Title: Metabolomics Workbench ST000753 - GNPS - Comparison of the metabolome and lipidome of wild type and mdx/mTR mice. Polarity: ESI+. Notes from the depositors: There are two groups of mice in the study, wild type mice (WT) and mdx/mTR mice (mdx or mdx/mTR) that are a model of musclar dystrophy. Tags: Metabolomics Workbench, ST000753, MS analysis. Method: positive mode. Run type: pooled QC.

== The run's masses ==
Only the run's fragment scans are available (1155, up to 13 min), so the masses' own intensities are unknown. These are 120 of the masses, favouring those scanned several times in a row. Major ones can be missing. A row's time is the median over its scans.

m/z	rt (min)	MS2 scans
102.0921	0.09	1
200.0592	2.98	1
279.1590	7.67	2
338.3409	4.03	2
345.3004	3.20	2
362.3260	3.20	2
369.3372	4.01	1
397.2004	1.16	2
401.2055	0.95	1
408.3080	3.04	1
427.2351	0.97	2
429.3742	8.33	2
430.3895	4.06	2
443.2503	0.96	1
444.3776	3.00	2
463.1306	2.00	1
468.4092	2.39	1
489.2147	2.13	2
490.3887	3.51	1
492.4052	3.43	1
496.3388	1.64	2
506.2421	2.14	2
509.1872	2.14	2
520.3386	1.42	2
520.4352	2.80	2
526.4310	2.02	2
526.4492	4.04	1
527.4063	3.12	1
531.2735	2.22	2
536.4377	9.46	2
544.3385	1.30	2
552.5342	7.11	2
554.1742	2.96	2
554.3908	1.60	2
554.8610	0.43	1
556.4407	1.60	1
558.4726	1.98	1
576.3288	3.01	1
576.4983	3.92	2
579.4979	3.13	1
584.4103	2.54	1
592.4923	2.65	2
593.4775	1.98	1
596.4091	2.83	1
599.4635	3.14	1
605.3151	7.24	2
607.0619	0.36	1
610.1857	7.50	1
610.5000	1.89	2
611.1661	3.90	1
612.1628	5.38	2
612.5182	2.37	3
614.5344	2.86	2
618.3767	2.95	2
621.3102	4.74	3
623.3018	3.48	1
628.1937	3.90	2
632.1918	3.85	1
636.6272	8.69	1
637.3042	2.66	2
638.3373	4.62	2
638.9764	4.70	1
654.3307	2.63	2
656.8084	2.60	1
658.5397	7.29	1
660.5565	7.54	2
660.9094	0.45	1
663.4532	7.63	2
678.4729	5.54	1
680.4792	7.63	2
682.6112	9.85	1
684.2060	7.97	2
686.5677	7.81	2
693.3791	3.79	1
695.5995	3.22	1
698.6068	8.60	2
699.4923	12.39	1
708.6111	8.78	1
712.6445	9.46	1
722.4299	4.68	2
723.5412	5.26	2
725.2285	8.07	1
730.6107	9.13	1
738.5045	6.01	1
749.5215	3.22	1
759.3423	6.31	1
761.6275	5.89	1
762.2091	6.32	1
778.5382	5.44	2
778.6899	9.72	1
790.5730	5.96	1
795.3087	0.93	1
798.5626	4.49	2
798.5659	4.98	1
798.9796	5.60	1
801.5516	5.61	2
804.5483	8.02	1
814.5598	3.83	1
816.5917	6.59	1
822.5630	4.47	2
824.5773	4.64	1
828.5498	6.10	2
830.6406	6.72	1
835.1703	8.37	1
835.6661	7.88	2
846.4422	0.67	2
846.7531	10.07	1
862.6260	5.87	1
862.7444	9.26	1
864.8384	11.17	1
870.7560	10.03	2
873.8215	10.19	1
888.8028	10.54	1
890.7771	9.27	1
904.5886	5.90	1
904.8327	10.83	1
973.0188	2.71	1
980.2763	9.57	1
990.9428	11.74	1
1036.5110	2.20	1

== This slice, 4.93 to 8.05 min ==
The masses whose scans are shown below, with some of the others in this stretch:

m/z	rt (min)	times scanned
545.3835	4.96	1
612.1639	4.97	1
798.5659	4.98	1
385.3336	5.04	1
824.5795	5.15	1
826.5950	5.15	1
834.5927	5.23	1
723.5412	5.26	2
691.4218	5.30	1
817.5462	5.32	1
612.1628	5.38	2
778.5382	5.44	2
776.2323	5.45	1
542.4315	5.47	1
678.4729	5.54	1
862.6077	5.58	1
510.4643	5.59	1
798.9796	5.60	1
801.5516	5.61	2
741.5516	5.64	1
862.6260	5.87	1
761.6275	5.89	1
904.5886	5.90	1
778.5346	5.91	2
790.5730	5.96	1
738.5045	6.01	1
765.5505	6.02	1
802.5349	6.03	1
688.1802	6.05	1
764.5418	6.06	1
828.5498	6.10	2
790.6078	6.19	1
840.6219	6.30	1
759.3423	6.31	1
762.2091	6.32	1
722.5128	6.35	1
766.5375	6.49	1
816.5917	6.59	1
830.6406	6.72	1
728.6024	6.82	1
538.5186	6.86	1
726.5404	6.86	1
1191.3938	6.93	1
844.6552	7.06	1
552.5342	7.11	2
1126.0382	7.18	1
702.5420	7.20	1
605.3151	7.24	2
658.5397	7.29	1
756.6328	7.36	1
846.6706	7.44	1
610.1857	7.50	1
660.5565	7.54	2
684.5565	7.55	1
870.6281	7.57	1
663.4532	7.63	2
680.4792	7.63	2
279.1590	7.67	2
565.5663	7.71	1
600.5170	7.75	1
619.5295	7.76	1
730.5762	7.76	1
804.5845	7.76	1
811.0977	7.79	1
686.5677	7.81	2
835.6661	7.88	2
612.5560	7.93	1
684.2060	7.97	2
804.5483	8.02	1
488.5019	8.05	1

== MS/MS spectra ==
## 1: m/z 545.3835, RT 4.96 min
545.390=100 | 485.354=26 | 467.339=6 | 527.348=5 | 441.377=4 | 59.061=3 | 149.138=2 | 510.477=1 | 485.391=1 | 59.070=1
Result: Losses from the precursor: C6H6 to 467.339. Low-mass fragments fit 59.061 C2H7N2+. No confident formula. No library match.

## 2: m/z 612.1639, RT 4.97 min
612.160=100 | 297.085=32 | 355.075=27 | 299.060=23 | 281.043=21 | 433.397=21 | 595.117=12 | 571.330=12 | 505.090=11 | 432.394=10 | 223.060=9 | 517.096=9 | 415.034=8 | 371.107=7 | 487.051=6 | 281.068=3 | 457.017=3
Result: Likely siloxane background ion. This scan alone may not settle the call. (p = 0.93)

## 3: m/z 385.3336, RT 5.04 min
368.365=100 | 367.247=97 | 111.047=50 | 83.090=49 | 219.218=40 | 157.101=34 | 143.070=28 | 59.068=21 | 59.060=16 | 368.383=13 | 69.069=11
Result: Low-mass fragments fit 157.101 C12H13+, 59.060 C2H7N2+. No confident formula. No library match.

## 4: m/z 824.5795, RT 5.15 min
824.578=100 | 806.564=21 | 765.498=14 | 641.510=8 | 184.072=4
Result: Tentatively the lipid PC 38:5;O (C46H82NO9P, [M+H]+). (p = 0.59).
Peak formulas, by exact mass:
  824.578: C46H83NO9P+ precursor
  806.564: C46H81NO8P+ (H2O lost)
  184.072: C5H15NO4P+

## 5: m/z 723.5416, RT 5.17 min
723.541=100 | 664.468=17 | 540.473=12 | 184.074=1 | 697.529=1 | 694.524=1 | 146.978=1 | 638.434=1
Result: Ion C39H77N2NaO6P+, likely [M+Na]+ of C39H77N2O6P; structure open. (p = 0.84).
Peak formulas, by exact mass:
  723.541: C39H77N2NaO6P+ precursor
  664.468: C36H68NNaO6P+ (C3H9N lost)
  540.473: C34H63NNaO2+ (C5H14NO4P lost)

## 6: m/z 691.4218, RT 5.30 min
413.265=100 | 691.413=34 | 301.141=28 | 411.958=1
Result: Tentative composition C40H60NaO8+. This scan alone may not settle the call. (p = 0.67).
Peak formulas, by exact mass:
  691.413: C40H60NaO8+ precursor
  413.265: C24H38NaO4+
  301.141: C16H22NaO4+

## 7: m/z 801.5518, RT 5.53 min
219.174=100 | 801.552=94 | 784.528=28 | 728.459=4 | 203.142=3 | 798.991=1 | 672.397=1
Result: [M+NH4]+ of C48H69N3O6; best candidate, uncertain: Irganox 3114, CC(C)(C)c1cc(Cn2c(=O)n(Cc3cc(C(C)(C)C)c(O)c(C(C)(C)C)c3)c(=O)n(Cc3cc(C(C)(C)C)c(O)c(C(C)(C)C)c3)c2=O)cc(C(C)(C)C)c1O. (p = 0.66). Class: Benzene and substituted derivatives.
Structure candidates for C48H69N3O6 [M+NH4]+, most likely first:
  Irganox 3114, CC(C)(C)c1cc(Cn2c(=O)n(Cc3cc(C(C)(C)C)c(O)c(C(C)(C)C)c3)c(=O)n(Cc3cc(C(C)(C)C)c(O)c(C(C)(C)C)c3)c2=O)cc(C(C)(C)C)c1O: 0.66
  not listed: 0.34
Peak formulas, by exact mass:
  801.552: C48H73N4O6+ precursor
  784.528: C48H70N3O6+ (NH3 lost)
  728.459: C44H62N3O6+ (C4H11N lost)
  219.174: C15H23O+

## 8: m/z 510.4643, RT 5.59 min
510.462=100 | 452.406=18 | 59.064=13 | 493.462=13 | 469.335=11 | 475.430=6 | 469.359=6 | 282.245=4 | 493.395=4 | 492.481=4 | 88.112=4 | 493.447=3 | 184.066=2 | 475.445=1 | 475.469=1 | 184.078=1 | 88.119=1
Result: Losses from the precursor: H2O + NH3 to 475.430. Low-mass fragments fit 88.112 C5H14N+. No confident formula. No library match.

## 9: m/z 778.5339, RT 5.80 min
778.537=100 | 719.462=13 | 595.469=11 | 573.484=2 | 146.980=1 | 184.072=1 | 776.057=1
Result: Tentative composition C42H78NNaO8P+. (p = 0.51).
Peak formulas, by exact mass:
  778.537: C42H78NNaO8P+ precursor
  719.462: C39H69NaO8P+ (C3H9N lost)

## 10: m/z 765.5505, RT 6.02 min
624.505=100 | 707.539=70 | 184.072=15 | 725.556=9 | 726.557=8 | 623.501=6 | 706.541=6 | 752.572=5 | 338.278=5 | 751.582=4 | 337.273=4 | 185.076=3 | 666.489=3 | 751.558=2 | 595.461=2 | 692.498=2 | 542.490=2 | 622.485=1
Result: Tentative composition C40H79NO10P+. What was isolated is the M+1 isotope of that ion.

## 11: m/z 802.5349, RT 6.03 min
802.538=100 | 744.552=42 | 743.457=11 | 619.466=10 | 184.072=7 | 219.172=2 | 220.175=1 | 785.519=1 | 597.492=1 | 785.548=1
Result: Tentative composition C46H77NO8P+.

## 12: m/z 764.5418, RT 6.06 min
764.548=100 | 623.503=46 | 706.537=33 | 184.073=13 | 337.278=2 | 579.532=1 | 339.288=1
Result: Likely the lipid PS 34:0 (C40H78NO10P, [M+H]+). (p = 0.79).
Peak formulas, by exact mass:
  764.548: C40H79NO10P+ precursor
  706.537: C38H77NO8P+ (C2H2O2 lost)
  623.503: C34H72O7P+ (C6H7NO3 lost)
  184.073: C5H15NO4P+

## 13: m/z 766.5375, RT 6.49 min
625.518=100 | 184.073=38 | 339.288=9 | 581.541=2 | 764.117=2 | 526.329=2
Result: Ion formula C43H77NO8P+; adduct and structure open.

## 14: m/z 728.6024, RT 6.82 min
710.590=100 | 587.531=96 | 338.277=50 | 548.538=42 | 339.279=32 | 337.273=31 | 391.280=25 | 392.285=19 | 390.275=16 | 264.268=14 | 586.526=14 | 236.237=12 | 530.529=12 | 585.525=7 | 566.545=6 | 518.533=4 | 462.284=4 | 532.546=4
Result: Ion C42H82NO8+, likely [M+H]+ of C42H81NO8; structure open. (p = 0.88). Class: Sphingolipids.
Peak formulas, by exact mass:
  710.590: C42H80NO7+ (H2O lost)
  585.525: C39H69O3+
  548.538: C36H70NO2+ (C6H12O6 lost)
  530.529: C36H68NO+ (C6H14O7 lost)
  390.275: C24H38O4+•
  337.273: C21H37O3+
  264.268: C18H34N+
  236.237: C16H30N+

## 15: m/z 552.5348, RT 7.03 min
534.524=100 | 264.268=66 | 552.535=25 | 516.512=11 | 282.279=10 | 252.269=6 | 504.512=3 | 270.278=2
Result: Lipid: Cer 18:1;O2/17:0 (C35H69NO3, [M+H]+).
Peak formulas, by exact mass:
  552.535: C35H70NO3+ precursor
  534.524: C35H68NO2+ (H2O lost)
  516.512: C35H66NO+ (2 H2O lost)
  282.279: C18H36NO+
  264.268: C18H34N+
  252.269: C17H34N+

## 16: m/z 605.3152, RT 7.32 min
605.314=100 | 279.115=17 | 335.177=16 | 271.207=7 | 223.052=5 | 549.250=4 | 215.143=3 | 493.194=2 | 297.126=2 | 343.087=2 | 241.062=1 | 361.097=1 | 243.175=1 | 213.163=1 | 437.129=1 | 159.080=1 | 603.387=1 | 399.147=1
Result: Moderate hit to Bis (2,4-di-tert-butylphenyl) pentaerythritol diphosphite, CC(C)(C)c1ccc(OP2OCC3(CO2)COP(Oc2ccc(C(C)(C)C)cc2C(C)(C)C)OC3)c(C(C)(C)C)c1; C33H50O6P2 as [M+H]+. The formula is firmer than the structure.
Peak formulas, by exact mass:
  605.314: C33H51O6P2+ precursor
  335.177: C19H28O3P+
  271.207: C19H27O+
  243.175: C17H23O+
  223.052: C11H12O3P+
  215.143: C15H19O+
  213.163: C16H21+
  159.080: C11H11O+

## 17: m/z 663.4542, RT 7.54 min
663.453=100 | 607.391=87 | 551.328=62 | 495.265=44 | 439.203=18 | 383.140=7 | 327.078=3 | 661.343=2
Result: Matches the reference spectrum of Tris(2,4-di-tert-butylphenyl)phosphate. Formula C42H63O4P, ion [M+H]+, structure CC(C)(C)c1ccc(OP(=O)(Oc2ccc(C(C)(C)C)cc2C(C)(C)C)Oc2ccc(C(C)(C)C)cc2C(C)(C)C)c(C(C)(C)C)c1. (Organic phosphoric acids and derivatives).
Peak formulas, by exact mass:
  663.453: C42H64O4P+ precursor
  607.391: C38H56O4P+ (C4H8 lost)
  551.328: C34H48O4P+ (C8H16 lost)
  495.265: C30H40O4P+ (C12H24 lost)
  439.203: C26H32O4P+
  383.140: C22H24O4P+

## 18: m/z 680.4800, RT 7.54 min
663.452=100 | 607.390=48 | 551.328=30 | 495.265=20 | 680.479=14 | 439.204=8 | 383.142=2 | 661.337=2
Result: Elutes with scan 17, and the two masses fit one molecule, C42H63O4P, as [M+H]+ there and [M+NH4]+ here. [M+NH4]+ of C42H63O4P, probably Tris(2,4-di-tert-butylphenyl)phosphate, CC(C)(C)c1ccc(OP(=O)(Oc2ccc(C(C)(C)C)cc2C(C)(C)C)Oc2ccc(C(C)(C)C)cc2C(C)(C)C)c(C(C)(C)C)c1. (p = 0.73). Class: Organic phosphoric acids and derivatives.
Structure candidates for C42H63O4P [M+NH4]+, most likely first:
  Tris(2,4-di-tert-butylphenyl)phosphate, CC(C)(C)c1ccc(OP(=O)(Oc2ccc(C(C)(C)C)cc2C(C)(C)C)Oc2ccc(C(C)(C)C)cc2C(C)(C)C)c(C(C)(C)C)c1: 0.73
  tris(3,5-ditert-butylphenyl) phosphate, CC(C)(C)c1cc(OP(=O)(Oc2cc(C(C)(C)C)cc(C(C)(C)C)c2)Oc2cc(C(C)(C)C)cc(C(C)(C)C)c2)cc(C(C)(C)C)c1: 0.04
  not listed: 0.23
Peak formulas, by exact mass:
  680.479: C42H67NO4P+ precursor
  663.452: C42H64O4P+ (NH3 lost)
  607.390: C38H56O4P+ (C4H11N lost)
  551.328: C34H48O4P+ (C8H19N lost)
  495.265: C30H40O4P+ (C12H27N lost)
  439.204: C26H32O4P+

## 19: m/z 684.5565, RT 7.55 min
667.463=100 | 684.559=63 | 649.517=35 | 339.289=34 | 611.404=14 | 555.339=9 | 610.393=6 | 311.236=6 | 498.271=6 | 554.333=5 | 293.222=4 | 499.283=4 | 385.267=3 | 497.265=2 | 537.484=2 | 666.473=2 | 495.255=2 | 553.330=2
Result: Ion formula C43H74NO5+; adduct and structure open. This scan alone may not settle the call.

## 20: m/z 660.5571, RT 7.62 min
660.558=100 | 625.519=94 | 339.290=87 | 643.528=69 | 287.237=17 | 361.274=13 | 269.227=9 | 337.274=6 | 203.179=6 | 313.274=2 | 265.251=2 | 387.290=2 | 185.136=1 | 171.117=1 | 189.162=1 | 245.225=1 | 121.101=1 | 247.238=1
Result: Lipid: DG 18:1_20:4 (C41H70O5, [M+NH4]+).
Peak formulas, by exact mass:
  660.558: C41H74NO5+ precursor
  643.528: C41H71O5+ (NH3 lost)
  625.519: C41H69O4+ (H2O + NH3 lost)
  361.274: C23H37O3+
  339.290: C21H39O3+
  337.274: C21H37O3+
  287.237: C20H31O+
  269.227: C20H29+
  203.179: C15H23+

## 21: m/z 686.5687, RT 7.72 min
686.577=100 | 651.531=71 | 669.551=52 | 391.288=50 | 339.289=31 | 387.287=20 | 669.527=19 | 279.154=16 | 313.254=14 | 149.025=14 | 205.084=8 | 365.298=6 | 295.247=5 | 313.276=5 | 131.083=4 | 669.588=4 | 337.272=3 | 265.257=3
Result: The fragments point to diacylglycerol: DG 18:1_22:5, C43H72O5, [M+NH4]+.
Peak formulas, by exact mass:
  686.577: C43H76NO5+ precursor
  651.531: C43H71O4+ (H2O + NH3 lost)
  387.287: C25H39O3+
  339.289: C21H39O3+
  337.272: C21H37O3+
  313.254: C22H33O+

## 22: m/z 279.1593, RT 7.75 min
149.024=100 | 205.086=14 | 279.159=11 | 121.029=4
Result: Ion C16H23O4+, likely [M+H]+ of C16H22O4; structure open. (p = 0.90). Class: Benzene and substituted derivatives.
Structure candidates for C16H22O4 [M+H]+, most likely first:
  Dibutyl phthalate, CCCCOC(=O)c1ccccc1C(=O)OCCCC: 0.38
  Diisobutyl phthalate, CC(C)COC(=O)c1ccccc1C(=O)OCC(C)C: 0.07
  Octyl hydrogen phthalate, CCCCCCCCOC(=O)c1ccccc1C(=O)O: 0.06
  Butyl isobutyl phthalate, CCCCOC(=O)c1ccccc1C(=O)OCC(C)C: 0.04
  1-O-ethyl 2-O-(2-ethylbutyl) benzene-1,2-dicarboxylate, CCOC(=O)c1ccccc1C(=O)OCC(CC)CC (in silico): 0.03
  not listed: 0.42
Peak formulas, by exact mass:
  279.159: C16H23O4+ precursor
  205.086: C12H13O3+ (C4H10O lost)
  149.024: C8H5O3+ (C8H18O lost)
  121.029: C7H5O2+ (C9H18O2 lost)

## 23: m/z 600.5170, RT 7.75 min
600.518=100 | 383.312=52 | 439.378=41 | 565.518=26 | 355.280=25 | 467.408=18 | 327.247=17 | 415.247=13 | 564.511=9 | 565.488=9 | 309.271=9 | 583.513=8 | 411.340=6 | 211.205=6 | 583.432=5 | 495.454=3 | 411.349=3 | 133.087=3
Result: Ion formula C35H70NO6+; adduct and structure open.

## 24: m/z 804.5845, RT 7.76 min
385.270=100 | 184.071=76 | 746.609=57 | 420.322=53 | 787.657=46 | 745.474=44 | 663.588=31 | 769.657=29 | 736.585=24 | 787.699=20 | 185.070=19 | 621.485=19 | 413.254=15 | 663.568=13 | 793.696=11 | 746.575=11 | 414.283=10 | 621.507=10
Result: Ion formula C47H83NO7P+; adduct and structure open.

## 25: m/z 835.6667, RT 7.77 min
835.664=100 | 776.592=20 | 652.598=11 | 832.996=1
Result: [M+Na]+ of SM 42:2;O2, C47H93N2O6P. (p = 0.99).
Peak formulas, by exact mass:
  835.664: C47H93N2NaO6P+ precursor
  776.592: C44H84NNaO6P+ (C3H9N lost)

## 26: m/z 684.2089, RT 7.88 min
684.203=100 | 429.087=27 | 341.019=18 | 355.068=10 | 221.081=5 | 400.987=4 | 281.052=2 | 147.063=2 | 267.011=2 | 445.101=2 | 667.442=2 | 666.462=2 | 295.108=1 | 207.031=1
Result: Likely siloxane background ion. (p = 0.95)

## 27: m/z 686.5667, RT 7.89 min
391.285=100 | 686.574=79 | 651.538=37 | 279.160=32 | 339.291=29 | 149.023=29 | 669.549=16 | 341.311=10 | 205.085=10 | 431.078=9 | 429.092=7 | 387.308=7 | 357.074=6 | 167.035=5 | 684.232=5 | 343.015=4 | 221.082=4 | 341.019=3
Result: Tentative composition C43H76NO5+. (p = 0.83). Class: Glycerolipids.
Peak formulas, by exact mass:
  686.574: C43H76NO5+ precursor
  669.549: C43H73O5+ (NH3 lost)
  651.538: C43H71O4+ (H2O + NH3 lost)
  391.285: C24H39O4+
  387.308: C22H43O5+
  279.160: C16H23O4+
  205.085: C12H13O3+
  149.023: C8H5O3+

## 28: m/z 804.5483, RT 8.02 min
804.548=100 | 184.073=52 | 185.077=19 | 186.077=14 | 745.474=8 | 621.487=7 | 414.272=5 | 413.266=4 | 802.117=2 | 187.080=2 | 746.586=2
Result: Tentative composition C44H80NNaO8P+. (p = 0.73). Class: Glycerophospholipids.
Peak formulas, by exact mass:
  804.548: C44H80NNaO8P+ precursor
  745.474: C41H71NaO8P+ (C3H9N lost)
  414.272: C20H42NNaO4P+

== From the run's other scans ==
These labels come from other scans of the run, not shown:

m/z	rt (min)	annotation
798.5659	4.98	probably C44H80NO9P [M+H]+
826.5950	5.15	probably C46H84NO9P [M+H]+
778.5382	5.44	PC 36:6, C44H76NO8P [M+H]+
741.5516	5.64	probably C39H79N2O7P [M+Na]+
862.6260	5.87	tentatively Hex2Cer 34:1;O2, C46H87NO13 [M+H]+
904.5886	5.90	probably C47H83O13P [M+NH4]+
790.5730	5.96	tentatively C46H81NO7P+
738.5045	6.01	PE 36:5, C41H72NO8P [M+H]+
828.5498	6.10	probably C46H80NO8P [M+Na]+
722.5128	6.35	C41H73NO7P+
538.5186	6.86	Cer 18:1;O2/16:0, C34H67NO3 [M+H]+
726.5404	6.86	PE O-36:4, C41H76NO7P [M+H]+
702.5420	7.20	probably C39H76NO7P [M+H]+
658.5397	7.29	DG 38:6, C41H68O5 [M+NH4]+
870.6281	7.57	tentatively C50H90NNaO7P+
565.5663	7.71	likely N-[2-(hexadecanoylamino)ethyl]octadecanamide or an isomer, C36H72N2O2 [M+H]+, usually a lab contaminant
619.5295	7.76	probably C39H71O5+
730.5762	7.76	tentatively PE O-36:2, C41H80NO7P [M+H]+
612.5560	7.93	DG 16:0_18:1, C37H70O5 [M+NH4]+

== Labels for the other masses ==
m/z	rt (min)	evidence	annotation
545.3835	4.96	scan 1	unknown
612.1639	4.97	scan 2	probably a siloxane background ion
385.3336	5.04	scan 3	unknown
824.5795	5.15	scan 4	tentatively PC 38:5;O, C46H82NO9P [M+H]+
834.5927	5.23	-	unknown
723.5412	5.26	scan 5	probably C39H77N2O6P [M+Na]+
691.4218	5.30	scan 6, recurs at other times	tentatively C40H60NaO8+ (perhaps background, or a peak's tail)
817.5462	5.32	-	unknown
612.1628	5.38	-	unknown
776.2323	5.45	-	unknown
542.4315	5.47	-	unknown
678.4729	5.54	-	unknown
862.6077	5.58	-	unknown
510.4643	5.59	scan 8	unknown
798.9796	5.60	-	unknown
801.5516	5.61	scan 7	tentatively Irganox 3114, C48H69N3O6 [M+NH4]+, usually a lab contaminant
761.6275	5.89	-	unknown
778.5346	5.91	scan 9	tentatively C42H78NNaO8P+
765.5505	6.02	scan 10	perhaps an isotope peak of C40H79NO10P+
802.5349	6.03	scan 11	tentatively C46H77NO8P+
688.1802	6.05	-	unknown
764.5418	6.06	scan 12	likely PS 34:0, C40H78NO10P [M+H]+
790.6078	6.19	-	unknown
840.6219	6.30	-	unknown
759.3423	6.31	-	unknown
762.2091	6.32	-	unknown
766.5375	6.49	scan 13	probably C43H77NO8P+
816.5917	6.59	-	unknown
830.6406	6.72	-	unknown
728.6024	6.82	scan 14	probably C42H81NO8 [M+H]+
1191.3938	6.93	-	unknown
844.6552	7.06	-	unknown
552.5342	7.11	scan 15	Cer 18:1;O2/17:0, C35H69NO3 [M+H]+
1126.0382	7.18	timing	probably [2M+Na]+ of the molecule that gives 552.5342 (Cer 18:1;O2/17:0)
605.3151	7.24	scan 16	tentatively Bis (2,4-di-tert-butylphenyl) pentaerythritol diphosphite or an isomer, C33H50O6P2 [M+H]+, usually a lab contaminant
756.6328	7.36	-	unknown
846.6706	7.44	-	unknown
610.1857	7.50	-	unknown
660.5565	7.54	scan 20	DG 18:1_20:4, C41H70O5 [M+NH4]+
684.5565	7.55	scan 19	probably C43H74NO5+
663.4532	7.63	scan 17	putatively Tris(2,4-di-tert-butylphenyl)phosphate, C42H63O4P [M+H]+, usually a lab contaminant
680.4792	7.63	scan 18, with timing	probably [M+NH4]+ of the molecule that gives 663.4532 (putatively Tris(2,4-di-tert-butylphenyl)phosphate), usually a lab contaminant
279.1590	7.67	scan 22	probably C16H22O4 [M+H]+
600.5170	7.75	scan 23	probably C35H70NO6+
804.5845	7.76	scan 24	probably C47H83NO7P+
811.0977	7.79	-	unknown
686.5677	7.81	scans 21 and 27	DG 18:1_22:5, C43H72O5 [M+NH4]+
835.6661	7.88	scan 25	SM 42:2;O2, C47H93N2O6P [M+Na]+
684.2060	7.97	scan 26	probably a siloxane background ion
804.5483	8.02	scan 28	tentatively C44H80NNaO8P+
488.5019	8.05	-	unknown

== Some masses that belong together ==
- At 7.11 min, 2 masses probably come from one molecule, Cer 18:1;O2/17:0 (C35H69NO3): 552.5342 [M+H]+ and 1126.0382 [2M+Na]+.
- At 7.63 min, 2 masses probably come from one molecule, putatively Tris(2,4-di-tert-butylphenyl)phosphate (C42H63O4P), usually a lab contaminant: 663.4532 [M+H]+ and 680.4792 [M+NH4]+.